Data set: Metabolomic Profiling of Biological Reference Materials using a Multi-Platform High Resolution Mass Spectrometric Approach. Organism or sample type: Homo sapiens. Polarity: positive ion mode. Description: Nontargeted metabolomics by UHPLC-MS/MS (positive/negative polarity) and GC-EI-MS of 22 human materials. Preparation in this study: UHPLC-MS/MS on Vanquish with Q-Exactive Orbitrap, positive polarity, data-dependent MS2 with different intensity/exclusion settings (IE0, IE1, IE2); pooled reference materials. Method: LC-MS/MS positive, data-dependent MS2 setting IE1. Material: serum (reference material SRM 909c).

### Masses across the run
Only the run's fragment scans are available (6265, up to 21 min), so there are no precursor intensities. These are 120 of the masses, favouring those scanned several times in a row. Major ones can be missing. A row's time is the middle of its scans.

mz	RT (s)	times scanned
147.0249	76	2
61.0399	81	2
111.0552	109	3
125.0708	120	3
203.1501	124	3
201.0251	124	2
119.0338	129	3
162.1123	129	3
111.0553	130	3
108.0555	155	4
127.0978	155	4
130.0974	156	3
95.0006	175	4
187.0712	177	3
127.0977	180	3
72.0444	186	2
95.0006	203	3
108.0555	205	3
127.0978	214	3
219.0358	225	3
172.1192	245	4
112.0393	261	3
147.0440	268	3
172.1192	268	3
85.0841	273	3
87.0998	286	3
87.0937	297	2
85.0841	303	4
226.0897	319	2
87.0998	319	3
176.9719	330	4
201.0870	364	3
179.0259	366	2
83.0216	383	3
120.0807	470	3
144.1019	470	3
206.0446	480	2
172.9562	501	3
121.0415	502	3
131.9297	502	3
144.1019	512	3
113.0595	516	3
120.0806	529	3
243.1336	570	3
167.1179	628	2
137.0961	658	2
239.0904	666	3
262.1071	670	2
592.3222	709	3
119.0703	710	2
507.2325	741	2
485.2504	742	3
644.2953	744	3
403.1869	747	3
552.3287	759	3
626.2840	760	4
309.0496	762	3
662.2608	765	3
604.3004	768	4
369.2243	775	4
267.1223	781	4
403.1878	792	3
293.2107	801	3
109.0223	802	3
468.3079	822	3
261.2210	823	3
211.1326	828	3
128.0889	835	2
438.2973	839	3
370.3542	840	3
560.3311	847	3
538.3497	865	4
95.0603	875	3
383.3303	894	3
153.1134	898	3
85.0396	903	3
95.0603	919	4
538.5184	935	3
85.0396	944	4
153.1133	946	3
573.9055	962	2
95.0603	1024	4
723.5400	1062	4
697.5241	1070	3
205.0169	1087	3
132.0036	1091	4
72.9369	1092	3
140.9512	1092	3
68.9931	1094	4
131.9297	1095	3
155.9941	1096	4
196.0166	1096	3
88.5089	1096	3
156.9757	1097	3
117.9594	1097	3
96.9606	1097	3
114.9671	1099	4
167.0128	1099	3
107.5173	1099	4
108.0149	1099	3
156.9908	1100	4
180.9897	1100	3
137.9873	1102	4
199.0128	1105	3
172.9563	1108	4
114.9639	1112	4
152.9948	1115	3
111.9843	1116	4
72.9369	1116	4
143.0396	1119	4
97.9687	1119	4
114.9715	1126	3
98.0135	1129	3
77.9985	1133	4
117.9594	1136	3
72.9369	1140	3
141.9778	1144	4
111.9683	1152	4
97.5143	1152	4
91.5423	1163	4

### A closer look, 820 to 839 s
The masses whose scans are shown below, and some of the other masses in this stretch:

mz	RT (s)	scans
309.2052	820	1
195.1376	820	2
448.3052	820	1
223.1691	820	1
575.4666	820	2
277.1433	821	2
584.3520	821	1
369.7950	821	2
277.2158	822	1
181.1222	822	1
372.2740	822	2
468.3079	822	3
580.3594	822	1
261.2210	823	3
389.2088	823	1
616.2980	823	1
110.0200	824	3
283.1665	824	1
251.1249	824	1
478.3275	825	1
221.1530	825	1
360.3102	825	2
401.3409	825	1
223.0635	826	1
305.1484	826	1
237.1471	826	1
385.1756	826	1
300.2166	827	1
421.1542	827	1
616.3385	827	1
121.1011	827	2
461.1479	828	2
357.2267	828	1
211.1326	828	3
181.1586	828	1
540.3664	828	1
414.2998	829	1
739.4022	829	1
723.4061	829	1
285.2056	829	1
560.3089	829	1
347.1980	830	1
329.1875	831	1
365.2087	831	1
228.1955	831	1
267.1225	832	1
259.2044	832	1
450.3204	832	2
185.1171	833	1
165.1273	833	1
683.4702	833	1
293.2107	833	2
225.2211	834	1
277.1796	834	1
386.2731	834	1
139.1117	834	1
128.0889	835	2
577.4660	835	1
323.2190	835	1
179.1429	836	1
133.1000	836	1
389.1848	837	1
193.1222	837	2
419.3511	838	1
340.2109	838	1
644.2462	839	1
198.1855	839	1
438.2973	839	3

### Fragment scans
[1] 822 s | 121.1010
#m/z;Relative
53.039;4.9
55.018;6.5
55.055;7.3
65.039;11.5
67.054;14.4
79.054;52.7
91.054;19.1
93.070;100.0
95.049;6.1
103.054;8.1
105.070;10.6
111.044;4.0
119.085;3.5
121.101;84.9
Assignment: Composition C9H13+; not identified further.
Peak assignments:
  m/z 53.039 C4H5+
  m/z 55.055 C4H7+
  m/z 65.039 C5H5+
  m/z 67.054 C5H7+
  m/z 79.054 C6H7+
  m/z 91.054 C7H7+
  m/z 93.070 C7H9+
  m/z 105.070 C8H9+
  m/z 121.101 precursor

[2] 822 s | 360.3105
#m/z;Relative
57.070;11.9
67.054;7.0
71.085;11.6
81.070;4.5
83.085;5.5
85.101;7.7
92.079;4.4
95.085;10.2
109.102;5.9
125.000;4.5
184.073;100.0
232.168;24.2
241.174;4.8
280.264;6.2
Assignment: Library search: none. No formula scored well. By mass alone: 109.102 C8H13+, 95.085 C7H11+, 85.101 C6H13+, 83.085 C6H11+, 71.085 C5H11+, 67.054 C5H7+, 57.070 C4H9+.

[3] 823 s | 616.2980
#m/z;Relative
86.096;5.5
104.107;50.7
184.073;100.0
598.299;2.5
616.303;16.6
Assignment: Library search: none. Formula candidates: C33H43N3NaO7+ 0.12. By mass alone: 104.107 C5H14NO+, 86.096 C5H12N+. Often a marker: 104.107 (choline); isomers are possible.

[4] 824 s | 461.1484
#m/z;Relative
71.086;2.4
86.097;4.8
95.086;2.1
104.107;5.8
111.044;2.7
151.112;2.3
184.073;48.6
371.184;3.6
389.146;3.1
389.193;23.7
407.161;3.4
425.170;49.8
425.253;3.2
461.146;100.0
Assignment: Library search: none. No formula scored well. By mass alone: 111.044 C6H7O2+, 104.107 C5H14NO+, 86.097 C5H12N+.

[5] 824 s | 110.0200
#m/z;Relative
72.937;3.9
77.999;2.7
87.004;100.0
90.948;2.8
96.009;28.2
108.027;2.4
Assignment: Likely inorganic or metal-containing ion.

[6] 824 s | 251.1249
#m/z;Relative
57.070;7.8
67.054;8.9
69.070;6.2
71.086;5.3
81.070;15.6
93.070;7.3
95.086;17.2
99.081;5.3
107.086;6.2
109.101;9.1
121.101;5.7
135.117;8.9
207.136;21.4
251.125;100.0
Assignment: C12H20NaO4+; most likely C12H20O4 as [M+Na]+. No structure assigned.
Peak assignments:
  m/z 57.070 C4H9+
  m/z 67.054 C5H7+
  m/z 69.070 C5H9+
  m/z 71.086 C5H11+
  m/z 81.070 C6H9+
  m/z 93.070 C7H9+
  m/z 95.086 C7H11+
  m/z 99.081 C6H11O+
  m/z 107.086 C8H11+
  m/z 109.101 C8H13+
  m/z 121.101 C9H13+
  m/z 135.117 C10H15+
  m/z 207.136 C11H20NaO2+
  m/z 251.125 precursor

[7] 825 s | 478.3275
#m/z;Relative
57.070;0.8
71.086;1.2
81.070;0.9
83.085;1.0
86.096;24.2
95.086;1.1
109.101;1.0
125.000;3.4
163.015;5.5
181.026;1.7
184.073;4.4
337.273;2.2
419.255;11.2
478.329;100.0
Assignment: A weak lead: LPC 16:0, C24H50NO7P, [M+H-H2O]+.
Peak assignments:
  m/z 71.086 C5H11+
  m/z 83.085 C6H11+
  m/z 86.096 C5H12N+
  m/z 95.086 C7H11+
  m/z 109.101 C8H13+
  m/z 125.000 C2H6O4P+
  m/z 163.015 C5H8O4P+
  m/z 181.026 C5H10O5P+
  m/z 184.073 C5H15NO4P+
  m/z 337.273 C21H37O3+
  m/z 419.255 C21H40O6P+
  m/z 478.329 precursor

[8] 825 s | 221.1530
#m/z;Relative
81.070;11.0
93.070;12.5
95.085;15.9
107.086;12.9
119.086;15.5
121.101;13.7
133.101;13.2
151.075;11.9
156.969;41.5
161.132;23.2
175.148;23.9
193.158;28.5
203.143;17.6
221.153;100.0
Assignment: Composition C14H21O2+; not identified further.
Peak assignments:
  m/z 81.070 C6H9+
  m/z 93.070 C7H9+
  m/z 95.085 C7H11+
  m/z 107.086 C8H11+
  m/z 119.086 C9H11+
  m/z 121.101 C9H13+
  m/z 133.101 C10H13+
  m/z 151.075 C9H11O2+
  m/z 161.132 C12H17+
  m/z 175.148 C13H19+
  m/z 193.158 C13H21O+
  m/z 203.143 C14H19O+
  m/z 221.153 precursor

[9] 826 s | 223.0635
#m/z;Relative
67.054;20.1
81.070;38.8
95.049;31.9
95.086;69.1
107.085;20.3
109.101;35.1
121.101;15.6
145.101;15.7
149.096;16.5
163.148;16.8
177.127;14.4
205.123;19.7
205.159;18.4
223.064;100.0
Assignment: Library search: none. No formula scored well. By mass alone: 107.085 C8H11+, 95.086 C7H11+, 95.049 C6H7O+, 81.070 C6H9+, 67.054 C5H7+.

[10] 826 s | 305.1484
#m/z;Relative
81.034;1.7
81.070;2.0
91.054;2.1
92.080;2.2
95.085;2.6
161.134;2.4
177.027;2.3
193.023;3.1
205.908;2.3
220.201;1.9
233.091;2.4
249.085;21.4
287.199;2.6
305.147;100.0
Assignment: Tentative composition C12H27NaO5P+. A better scan would help confirm this.
Candidates for C12H27O5P [M+Na]+, with the chance of each:
  0.08 dibutyl 3-hydroxybutyl phosphate, CCCCOP(=O)(OCCCC)OCCC(C)O
  0.05 CC(C)COP(=O)(OCC(C)C)OCC(C)(C)O (in silico)
  0.04 CC(C)COP(=O)(OCC(C)C)OCC(C)CO (in silico)
  0.83 not listed
Peak assignments:
  m/z 81.034 C5H5O+
  m/z 81.070 C6H9+
  m/z 91.054 C7H7+
  m/z 95.085 C7H11+
  m/z 193.023 C4H11NaO5P+
  m/z 233.091 C8H19NaO4P+
  m/z 249.085 C8H19NaO5P+
  m/z 305.147 precursor

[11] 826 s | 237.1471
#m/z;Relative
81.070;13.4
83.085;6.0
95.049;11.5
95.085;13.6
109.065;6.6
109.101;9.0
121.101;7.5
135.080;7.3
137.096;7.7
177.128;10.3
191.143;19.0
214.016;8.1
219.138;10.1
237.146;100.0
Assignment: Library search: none. No formula scored well. Mass differences fit H2O to 219.138. By mass alone: 137.096 C9H13O+, 135.080 C9H11O+, 121.101 C9H13+, 109.101 C8H13+, 109.065 C7H9O+, 95.085 C7H11+, 95.049 C6H7O+, 83.085 C6H11+, 81.070 C6H9+.

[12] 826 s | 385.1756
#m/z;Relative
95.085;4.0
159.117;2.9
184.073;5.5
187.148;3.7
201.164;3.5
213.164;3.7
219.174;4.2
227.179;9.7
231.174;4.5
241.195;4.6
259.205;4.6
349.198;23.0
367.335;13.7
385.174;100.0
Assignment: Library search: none. No formula scored well. By mass alone: 159.117 C12H15+, 95.085 C7H11+.

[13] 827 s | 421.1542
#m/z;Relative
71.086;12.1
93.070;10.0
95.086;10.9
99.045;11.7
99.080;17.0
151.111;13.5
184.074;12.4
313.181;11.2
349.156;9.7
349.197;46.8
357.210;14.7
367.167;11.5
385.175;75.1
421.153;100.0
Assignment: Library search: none. No formula scored well. By mass alone: 151.111 C10H15O+, 99.080 C6H11O+, 99.045 C5H7O2+, 95.086 C7H11+, 93.070 C7H9+, 71.086 C5H11+.

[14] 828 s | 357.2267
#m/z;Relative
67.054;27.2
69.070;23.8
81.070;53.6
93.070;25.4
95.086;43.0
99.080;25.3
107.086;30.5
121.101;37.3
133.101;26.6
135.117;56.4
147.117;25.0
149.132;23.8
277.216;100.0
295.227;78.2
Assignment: Tentative composition C19H33O6+.
Peak assignments:
  m/z 67.054 C5H7+
  m/z 69.070 C5H9+
  m/z 81.070 C6H9+
  m/z 93.070 C7H9+
  m/z 95.086 C7H11+
  m/z 99.080 C6H11O+
  m/z 107.086 C8H11+
  m/z 121.101 C9H13+
  m/z 133.101 C10H13+
  m/z 135.117 C10H15+
  m/z 147.117 C11H15+
  m/z 149.132 C11H17+
  m/z 277.216 C18H29O2+
  m/z 295.227 C18H31O3+

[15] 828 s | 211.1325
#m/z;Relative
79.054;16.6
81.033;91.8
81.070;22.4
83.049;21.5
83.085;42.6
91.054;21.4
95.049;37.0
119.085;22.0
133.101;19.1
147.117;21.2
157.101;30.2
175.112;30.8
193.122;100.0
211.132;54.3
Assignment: Composition C12H19O3+; not identified further.
Peak assignments:
  m/z 79.054 C6H7+
  m/z 81.033 C5H5O+
  m/z 81.070 C6H9+
  m/z 83.049 C5H7O+
  m/z 83.085 C6H11+
  m/z 91.054 C7H7+
  m/z 95.049 C6H7O+
  m/z 119.085 C9H11+
  m/z 133.101 C10H13+
  m/z 147.117 C11H15+
  m/z 157.101 C12H13+
  m/z 175.112 C12H15O+
  m/z 193.122 C12H17O2+
  m/z 211.132 precursor

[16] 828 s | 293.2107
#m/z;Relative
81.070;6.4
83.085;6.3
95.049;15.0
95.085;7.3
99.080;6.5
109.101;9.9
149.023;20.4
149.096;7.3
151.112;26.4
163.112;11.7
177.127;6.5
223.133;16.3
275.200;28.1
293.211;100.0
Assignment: Composition C18H29O3+; not identified further.
Peak assignments:
  m/z 81.070 C6H9+
  m/z 83.085 C6H11+
  m/z 95.049 C6H7O+
  m/z 95.085 C7H11+
  m/z 99.080 C6H11O+
  m/z 109.101 C8H13+
  m/z 149.096 C10H13O+
  m/z 151.112 C10H15O+
  m/z 163.112 C11H15O+
  m/z 177.127 C12H17O+
  m/z 223.133 C13H19O3+
  m/z 275.200 C18H27O2+
  m/z 293.211 precursor

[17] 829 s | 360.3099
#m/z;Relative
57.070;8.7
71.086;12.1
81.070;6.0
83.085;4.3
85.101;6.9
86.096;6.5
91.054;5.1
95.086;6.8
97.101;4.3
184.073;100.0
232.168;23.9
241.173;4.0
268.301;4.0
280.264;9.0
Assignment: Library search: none. No formula scored well. By mass alone: 95.086 C7H11+, 91.054 C7H7+, 86.096 C5H12N+, 85.101 C6H13+, 81.070 C6H9+, 71.086 C5H11+, 57.070 C4H9+.

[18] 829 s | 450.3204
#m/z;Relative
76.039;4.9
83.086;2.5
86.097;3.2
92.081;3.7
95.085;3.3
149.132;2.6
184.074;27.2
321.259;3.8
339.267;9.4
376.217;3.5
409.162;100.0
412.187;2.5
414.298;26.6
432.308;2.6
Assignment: Tentative composition C26H44NO5+. Some main peaks are unassigned, so the spectrum may be mixed.

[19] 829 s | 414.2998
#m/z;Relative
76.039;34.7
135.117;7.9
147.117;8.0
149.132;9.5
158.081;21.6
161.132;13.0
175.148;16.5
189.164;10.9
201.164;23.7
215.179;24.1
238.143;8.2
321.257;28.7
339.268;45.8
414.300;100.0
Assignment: Composition C26H40NO3+; not identified further.
Peak assignments:
  m/z 76.039 C2H6NO2+
  m/z 135.117 C10H15+
  m/z 147.117 C11H15+
  m/z 149.132 C11H17+
  m/z 158.081 C7H12NO3+
  m/z 161.132 C12H17+
  m/z 175.148 C13H19+
  m/z 189.164 C14H21+
  m/z 201.164 C15H21+
  m/z 215.179 C16H23+
  m/z 238.143 C13H20NO3+
  m/z 321.257 C24H33+
  m/z 339.268 C24H35O+
  m/z 414.300 precursor

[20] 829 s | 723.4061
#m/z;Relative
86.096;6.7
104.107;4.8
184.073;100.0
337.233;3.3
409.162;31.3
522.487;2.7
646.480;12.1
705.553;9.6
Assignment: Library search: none. Formula candidates: C37H59N2O12+ 0.08. By mass alone: 86.096 C5H12N+.

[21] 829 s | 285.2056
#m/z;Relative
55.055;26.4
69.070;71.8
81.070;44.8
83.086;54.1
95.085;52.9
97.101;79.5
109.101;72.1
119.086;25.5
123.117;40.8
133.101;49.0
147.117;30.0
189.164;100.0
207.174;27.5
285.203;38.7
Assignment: C16H29O4+; most likely C16H28O4 as [M+H]+. No structure assigned.
Peak assignments:
  m/z 55.055 C4H7+
  m/z 69.070 C5H9+
  m/z 81.070 C6H9+
  m/z 83.086 C6H11+
  m/z 95.085 C7H11+
  m/z 97.101 C7H13+
  m/z 109.101 C8H13+
  m/z 119.086 C9H11+
  m/z 123.117 C9H15+
  m/z 133.101 C10H13+
  m/z 147.117 C11H15+
  m/z 189.164 C14H21+
  m/z 207.174 C14H23O+
  m/z 285.203 precursor

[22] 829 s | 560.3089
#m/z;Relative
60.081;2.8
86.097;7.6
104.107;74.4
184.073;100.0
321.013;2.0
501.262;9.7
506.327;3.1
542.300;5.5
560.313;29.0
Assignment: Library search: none. Formula candidates: C31H43N3NaO5+ 0.20. By mass alone: 104.107 C5H14NO+, 86.097 C5H12N+. Often a marker: 104.107 (choline); isomers are possible.

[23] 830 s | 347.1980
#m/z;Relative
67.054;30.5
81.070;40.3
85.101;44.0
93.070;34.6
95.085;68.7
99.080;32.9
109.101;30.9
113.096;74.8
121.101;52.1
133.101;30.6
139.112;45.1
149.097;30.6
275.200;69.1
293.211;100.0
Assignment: Tentative composition C22H28NaO2+. This ion alone may not settle the call.
Peak assignments:
  m/z 67.054 C5H7+
  m/z 81.070 C6H9+
  m/z 85.101 C6H13+
  m/z 93.070 C7H9+
  m/z 95.085 C7H11+
  m/z 99.080 C6H11O+
  m/z 109.101 C8H13+
  m/z 113.096 C7H13O+
  m/z 121.101 C9H13+
  m/z 133.101 C10H13+
  m/z 139.112 C9H15O+
  m/z 149.097 C10H13O+
  m/z 275.200 C18H27O2+

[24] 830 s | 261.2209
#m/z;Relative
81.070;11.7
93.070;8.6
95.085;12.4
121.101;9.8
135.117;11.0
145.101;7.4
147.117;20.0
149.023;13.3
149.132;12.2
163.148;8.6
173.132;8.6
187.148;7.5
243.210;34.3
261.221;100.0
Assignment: Composition C18H29O+; not identified further.
Peak assignments:
  m/z 81.070 C6H9+
  m/z 93.070 C7H9+
  m/z 95.085 C7H11+
  m/z 121.101 C9H13+
  m/z 135.117 C10H15+
  m/z 145.101 C11H13+
  m/z 147.117 C11H15+
  m/z 149.132 C11H17+
  m/z 163.148 C12H19+
  m/z 173.132 C13H17+
  m/z 187.148 C14H19+
  m/z 243.210 C18H27+
  m/z 261.221 precursor

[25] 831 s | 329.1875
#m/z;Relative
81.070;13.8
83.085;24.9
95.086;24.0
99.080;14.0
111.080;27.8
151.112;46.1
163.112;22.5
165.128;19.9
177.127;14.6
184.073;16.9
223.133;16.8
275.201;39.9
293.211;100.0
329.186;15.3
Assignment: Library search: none. No formula scored well. Mass differences fit HCl to 293.211. By mass alone: 165.128 C11H17O+, 163.112 C11H15O+, 151.112 C10H15O+, 111.080 C7H11O+, 99.080 C6H11O+, 95.086 C7H11+, 83.085 C6H11+, 81.070 C6H9+.

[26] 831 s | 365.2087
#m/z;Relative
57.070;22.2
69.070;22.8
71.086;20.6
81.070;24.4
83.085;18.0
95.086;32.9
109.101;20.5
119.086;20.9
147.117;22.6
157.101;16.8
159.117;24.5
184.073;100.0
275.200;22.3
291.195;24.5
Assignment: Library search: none. No formula scored well. By mass alone: 159.117 C12H15+, 157.101 C12H13+, 147.117 C11H15+, 119.086 C9H11+, 109.101 C8H13+, 95.086 C7H11+, 83.085 C6H11+, 81.070 C6H9+, 71.086 C5H11+, 69.070 C5H9+, 57.070 C4H9+.

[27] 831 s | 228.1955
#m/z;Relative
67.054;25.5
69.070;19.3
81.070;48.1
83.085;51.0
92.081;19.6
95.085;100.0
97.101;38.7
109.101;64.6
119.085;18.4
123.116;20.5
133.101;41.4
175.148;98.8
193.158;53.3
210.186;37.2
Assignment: Composition C13H26NO2+; not identified further.
Peak assignments:
  m/z 67.054 C5H7+
  m/z 69.070 C5H9+
  m/z 81.070 C6H9+
  m/z 83.085 C6H11+
  m/z 95.085 C7H11+
  m/z 97.101 C7H13+
  m/z 109.101 C8H13+
  m/z 119.085 C9H11+
  m/z 123.116 C9H15+
  m/z 133.101 C10H13+
  m/z 175.148 C13H19+
  m/z 193.158 C13H21O+
  m/z 210.186 C13H24NO+

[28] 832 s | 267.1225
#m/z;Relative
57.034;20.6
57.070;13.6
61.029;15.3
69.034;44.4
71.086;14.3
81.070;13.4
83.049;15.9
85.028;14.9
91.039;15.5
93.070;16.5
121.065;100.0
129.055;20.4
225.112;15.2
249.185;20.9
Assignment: Composition C14H19O5+; not identified further.
Peak assignments:
  m/z 57.034 C3H5O+
  m/z 57.070 C4H9+
  m/z 61.029 C2H5O2+
  m/z 69.034 C4H5O+
  m/z 71.086 C5H11+
  m/z 81.070 C6H9+
  m/z 83.049 C5H7O+
  m/z 85.028 C4H5O2+
  m/z 91.039 C3H7O3+
  m/z 93.070 C7H9+
  m/z 121.065 C8H9O+
  m/z 129.055 C6H9O3+
  m/z 225.112 C12H17O4+

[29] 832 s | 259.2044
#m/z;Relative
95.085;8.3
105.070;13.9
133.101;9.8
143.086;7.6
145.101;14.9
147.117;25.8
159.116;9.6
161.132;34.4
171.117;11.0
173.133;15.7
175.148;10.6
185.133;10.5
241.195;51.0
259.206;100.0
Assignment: Composition C18H27O+; not identified further.
Peak assignments:
  m/z 95.085 C7H11+
  m/z 105.070 C8H9+
  m/z 133.101 C10H13+
  m/z 143.086 C11H11+
  m/z 145.101 C11H13+
  m/z 147.117 C11H15+
  m/z 159.116 C12H15+
  m/z 161.132 C12H17+
  m/z 171.117 C13H15+
  m/z 173.133 C13H17+
  m/z 175.148 C13H19+
  m/z 185.133 C14H17+
  m/z 241.195 C18H25+
  m/z 259.206 precursor

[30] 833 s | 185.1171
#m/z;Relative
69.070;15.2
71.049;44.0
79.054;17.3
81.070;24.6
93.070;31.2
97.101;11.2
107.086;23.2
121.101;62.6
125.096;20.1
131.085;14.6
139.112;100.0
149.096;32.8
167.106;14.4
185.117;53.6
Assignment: Composition C10H17O3+; not identified further.
Peak assignments:
  m/z 69.070 C5H9+
  m/z 71.049 C4H7O+
  m/z 79.054 C6H7+
  m/z 81.070 C6H9+
  m/z 93.070 C7H9+
  m/z 97.101 C7H13+
  m/z 107.086 C8H11+
  m/z 121.101 C9H13+
  m/z 125.096 C8H13O+
  m/z 131.085 C10H11+
  m/z 139.112 C9H15O+
  m/z 149.096 C10H13O+
  m/z 167.106 C10H15O2+
  m/z 185.117 precursor

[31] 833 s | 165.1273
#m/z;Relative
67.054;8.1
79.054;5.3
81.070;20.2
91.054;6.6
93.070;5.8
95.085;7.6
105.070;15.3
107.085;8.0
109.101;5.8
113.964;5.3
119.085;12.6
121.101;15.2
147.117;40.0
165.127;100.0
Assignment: Composition C11H17O+; not identified further. Class: Organooxygen compounds.
Peak assignments:
  m/z 67.054 C5H7+
  m/z 79.054 C6H7+
  m/z 81.070 C6H9+
  m/z 91.054 C7H7+
  m/z 93.070 C7H9+
  m/z 95.085 C7H11+
  m/z 105.070 C8H9+
  m/z 107.085 C8H11+
  m/z 109.101 C8H13+
  m/z 119.085 C9H11+
  m/z 121.101 C9H13+
  m/z 147.117 C11H15+
  m/z 165.127 precursor

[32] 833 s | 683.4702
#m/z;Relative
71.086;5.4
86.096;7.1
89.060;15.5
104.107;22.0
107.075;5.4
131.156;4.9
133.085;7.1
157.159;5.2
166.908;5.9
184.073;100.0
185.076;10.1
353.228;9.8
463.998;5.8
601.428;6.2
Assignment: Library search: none. No formula scored well. By mass alone: 104.107 C5H14NO+, 89.060 C4H9O2+, 86.096 C5H12N+, 71.086 C5H11+. Often a marker: 104.107 (choline), 89.060 (polyethylene glycol unit); isomers are possible.

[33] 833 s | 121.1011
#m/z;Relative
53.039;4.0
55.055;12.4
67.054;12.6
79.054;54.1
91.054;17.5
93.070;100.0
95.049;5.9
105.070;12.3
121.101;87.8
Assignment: Composition C9H13+; not identified further.
Peak assignments:
  m/z 53.039 C4H5+
  m/z 55.055 C4H7+
  m/z 67.054 C5H7+
  m/z 79.054 C6H7+
  m/z 91.054 C7H7+
  m/z 93.070 C7H9+
  m/z 105.070 C8H9+
  m/z 121.101 precursor

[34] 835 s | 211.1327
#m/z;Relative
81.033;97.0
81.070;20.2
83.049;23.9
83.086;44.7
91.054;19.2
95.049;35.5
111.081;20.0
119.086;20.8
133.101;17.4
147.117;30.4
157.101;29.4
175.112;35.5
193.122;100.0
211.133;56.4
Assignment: Composition C12H19O3+; not identified further.
Peak assignments:
  m/z 81.033 C5H5O+
  m/z 81.070 C6H9+
  m/z 83.049 C5H7O+
  m/z 83.086 C6H11+
  m/z 91.054 C7H7+
  m/z 95.049 C6H7O+
  m/z 111.081 C7H11O+
  m/z 119.086 C9H11+
  m/z 133.101 C10H13+
  m/z 147.117 C11H15+
  m/z 157.101 C12H13+
  m/z 175.112 C12H15O+
  m/z 193.122 C12H17O2+
  m/z 211.133 precursor

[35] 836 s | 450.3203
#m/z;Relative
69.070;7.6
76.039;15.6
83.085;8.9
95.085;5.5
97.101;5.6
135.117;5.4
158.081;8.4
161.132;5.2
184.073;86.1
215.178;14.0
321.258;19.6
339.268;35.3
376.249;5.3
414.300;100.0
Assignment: [M+H]+ of C26H43NO5. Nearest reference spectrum glycodeoxycholic acid, CC(CCC(=O)NCC(=O)O)C1CCC2C3CCC4CC(O)CCC4(C)C3CC(O)C12C; the fit is partial, so an isomer is as likely.
Peak assignments:
  m/z 76.039 C2H6NO2+
  m/z 135.117 C10H15+
  m/z 158.081 C7H12NO3+
  m/z 161.132 C12H17+
  m/z 321.258 C24H33+
  m/z 339.268 C24H35O+
  m/z 414.300 C26H40NO3+

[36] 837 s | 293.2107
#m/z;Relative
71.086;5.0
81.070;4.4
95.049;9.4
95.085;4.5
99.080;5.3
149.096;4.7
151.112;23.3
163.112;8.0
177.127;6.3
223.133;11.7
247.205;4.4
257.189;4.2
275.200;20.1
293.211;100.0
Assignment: Composition C18H29O3+; not identified further.
Peak assignments:
  m/z 71.086 C5H11+
  m/z 81.070 C6H9+
  m/z 95.049 C6H7O+
  m/z 95.085 C7H11+
  m/z 99.080 C6H11O+
  m/z 149.096 C10H13O+
  m/z 151.112 C10H15O+
  m/z 163.112 C11H15O+
  m/z 177.127 C12H17O+
  m/z 223.133 C13H19O3+
  m/z 247.205 C17H27O+
  m/z 257.189 C18H25O+
  m/z 275.200 C18H27O2+
  m/z 293.211 precursor

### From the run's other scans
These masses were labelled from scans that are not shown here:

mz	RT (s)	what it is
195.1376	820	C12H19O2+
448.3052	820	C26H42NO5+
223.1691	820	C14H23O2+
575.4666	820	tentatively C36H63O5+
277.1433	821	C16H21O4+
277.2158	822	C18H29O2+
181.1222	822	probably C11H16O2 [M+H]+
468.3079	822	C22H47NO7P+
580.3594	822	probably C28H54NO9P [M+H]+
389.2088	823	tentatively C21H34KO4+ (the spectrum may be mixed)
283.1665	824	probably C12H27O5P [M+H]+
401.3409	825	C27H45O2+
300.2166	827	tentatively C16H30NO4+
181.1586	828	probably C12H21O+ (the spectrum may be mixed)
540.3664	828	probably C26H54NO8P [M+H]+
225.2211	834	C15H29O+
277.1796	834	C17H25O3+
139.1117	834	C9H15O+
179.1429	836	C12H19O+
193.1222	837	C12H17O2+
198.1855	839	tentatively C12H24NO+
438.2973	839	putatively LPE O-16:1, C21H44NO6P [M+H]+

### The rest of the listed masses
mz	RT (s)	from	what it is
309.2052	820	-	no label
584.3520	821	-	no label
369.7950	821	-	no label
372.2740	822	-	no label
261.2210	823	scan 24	C18H29O+
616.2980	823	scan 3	no label
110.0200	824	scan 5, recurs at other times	probably an inorganic or metal-containing ion (perhaps background, or a peak's tail)
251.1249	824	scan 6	probably C12H20O4 [M+Na]+
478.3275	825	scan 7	tentatively LPC 16:0, C24H50NO7P [M+H-H2O]+
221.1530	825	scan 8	C14H21O2+
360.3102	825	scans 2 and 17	no label
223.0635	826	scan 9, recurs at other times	no label (perhaps background, or a peak's tail)
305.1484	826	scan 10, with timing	probably [M+Na]+ of the molecule that gives 283.1665 (C12H27O5P)
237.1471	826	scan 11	no label
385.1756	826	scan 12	no label
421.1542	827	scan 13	no label
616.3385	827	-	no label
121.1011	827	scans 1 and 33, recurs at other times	C9H13+ (perhaps background, or a peak's tail)
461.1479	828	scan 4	no label
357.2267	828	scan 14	tentatively C19H33O6+
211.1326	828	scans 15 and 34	C12H19O3+
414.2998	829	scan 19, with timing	probably [M+H-2H2O]+ of the molecule that gives 450.3204 (tentatively glycodeoxycholic acid or an isomer)
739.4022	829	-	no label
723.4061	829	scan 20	no label
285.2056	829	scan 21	probably C16H28O4 [M+H]+
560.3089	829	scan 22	no label
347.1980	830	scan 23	tentatively C22H28NaO2+
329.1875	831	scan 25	no label
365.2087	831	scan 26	no label
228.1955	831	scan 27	C13H26NO2+
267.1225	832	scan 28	C14H19O5+
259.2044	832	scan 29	C18H27O+
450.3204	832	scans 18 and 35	tentatively glycodeoxycholic acid or an isomer, C26H43NO5 [M+H]+
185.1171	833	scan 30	C10H17O3+
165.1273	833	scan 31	C11H17O+
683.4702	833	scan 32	no label
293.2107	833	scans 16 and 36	C18H29O3+
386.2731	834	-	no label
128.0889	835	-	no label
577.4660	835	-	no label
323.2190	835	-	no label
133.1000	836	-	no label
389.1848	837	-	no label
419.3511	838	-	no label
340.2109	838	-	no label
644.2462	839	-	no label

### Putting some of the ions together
- At 824 s, 2 masses probably come from one molecule, C12H27O5P: 283.1665 [M+H]+ and 305.1484 [M+Na]+.
- At 832 s, 2 masses probably come from one molecule, tentatively glycodeoxycholic acid or an isomer (C26H43NO5): 450.3204 [M+H]+ and 414.2998 [M+H-2H2O]+.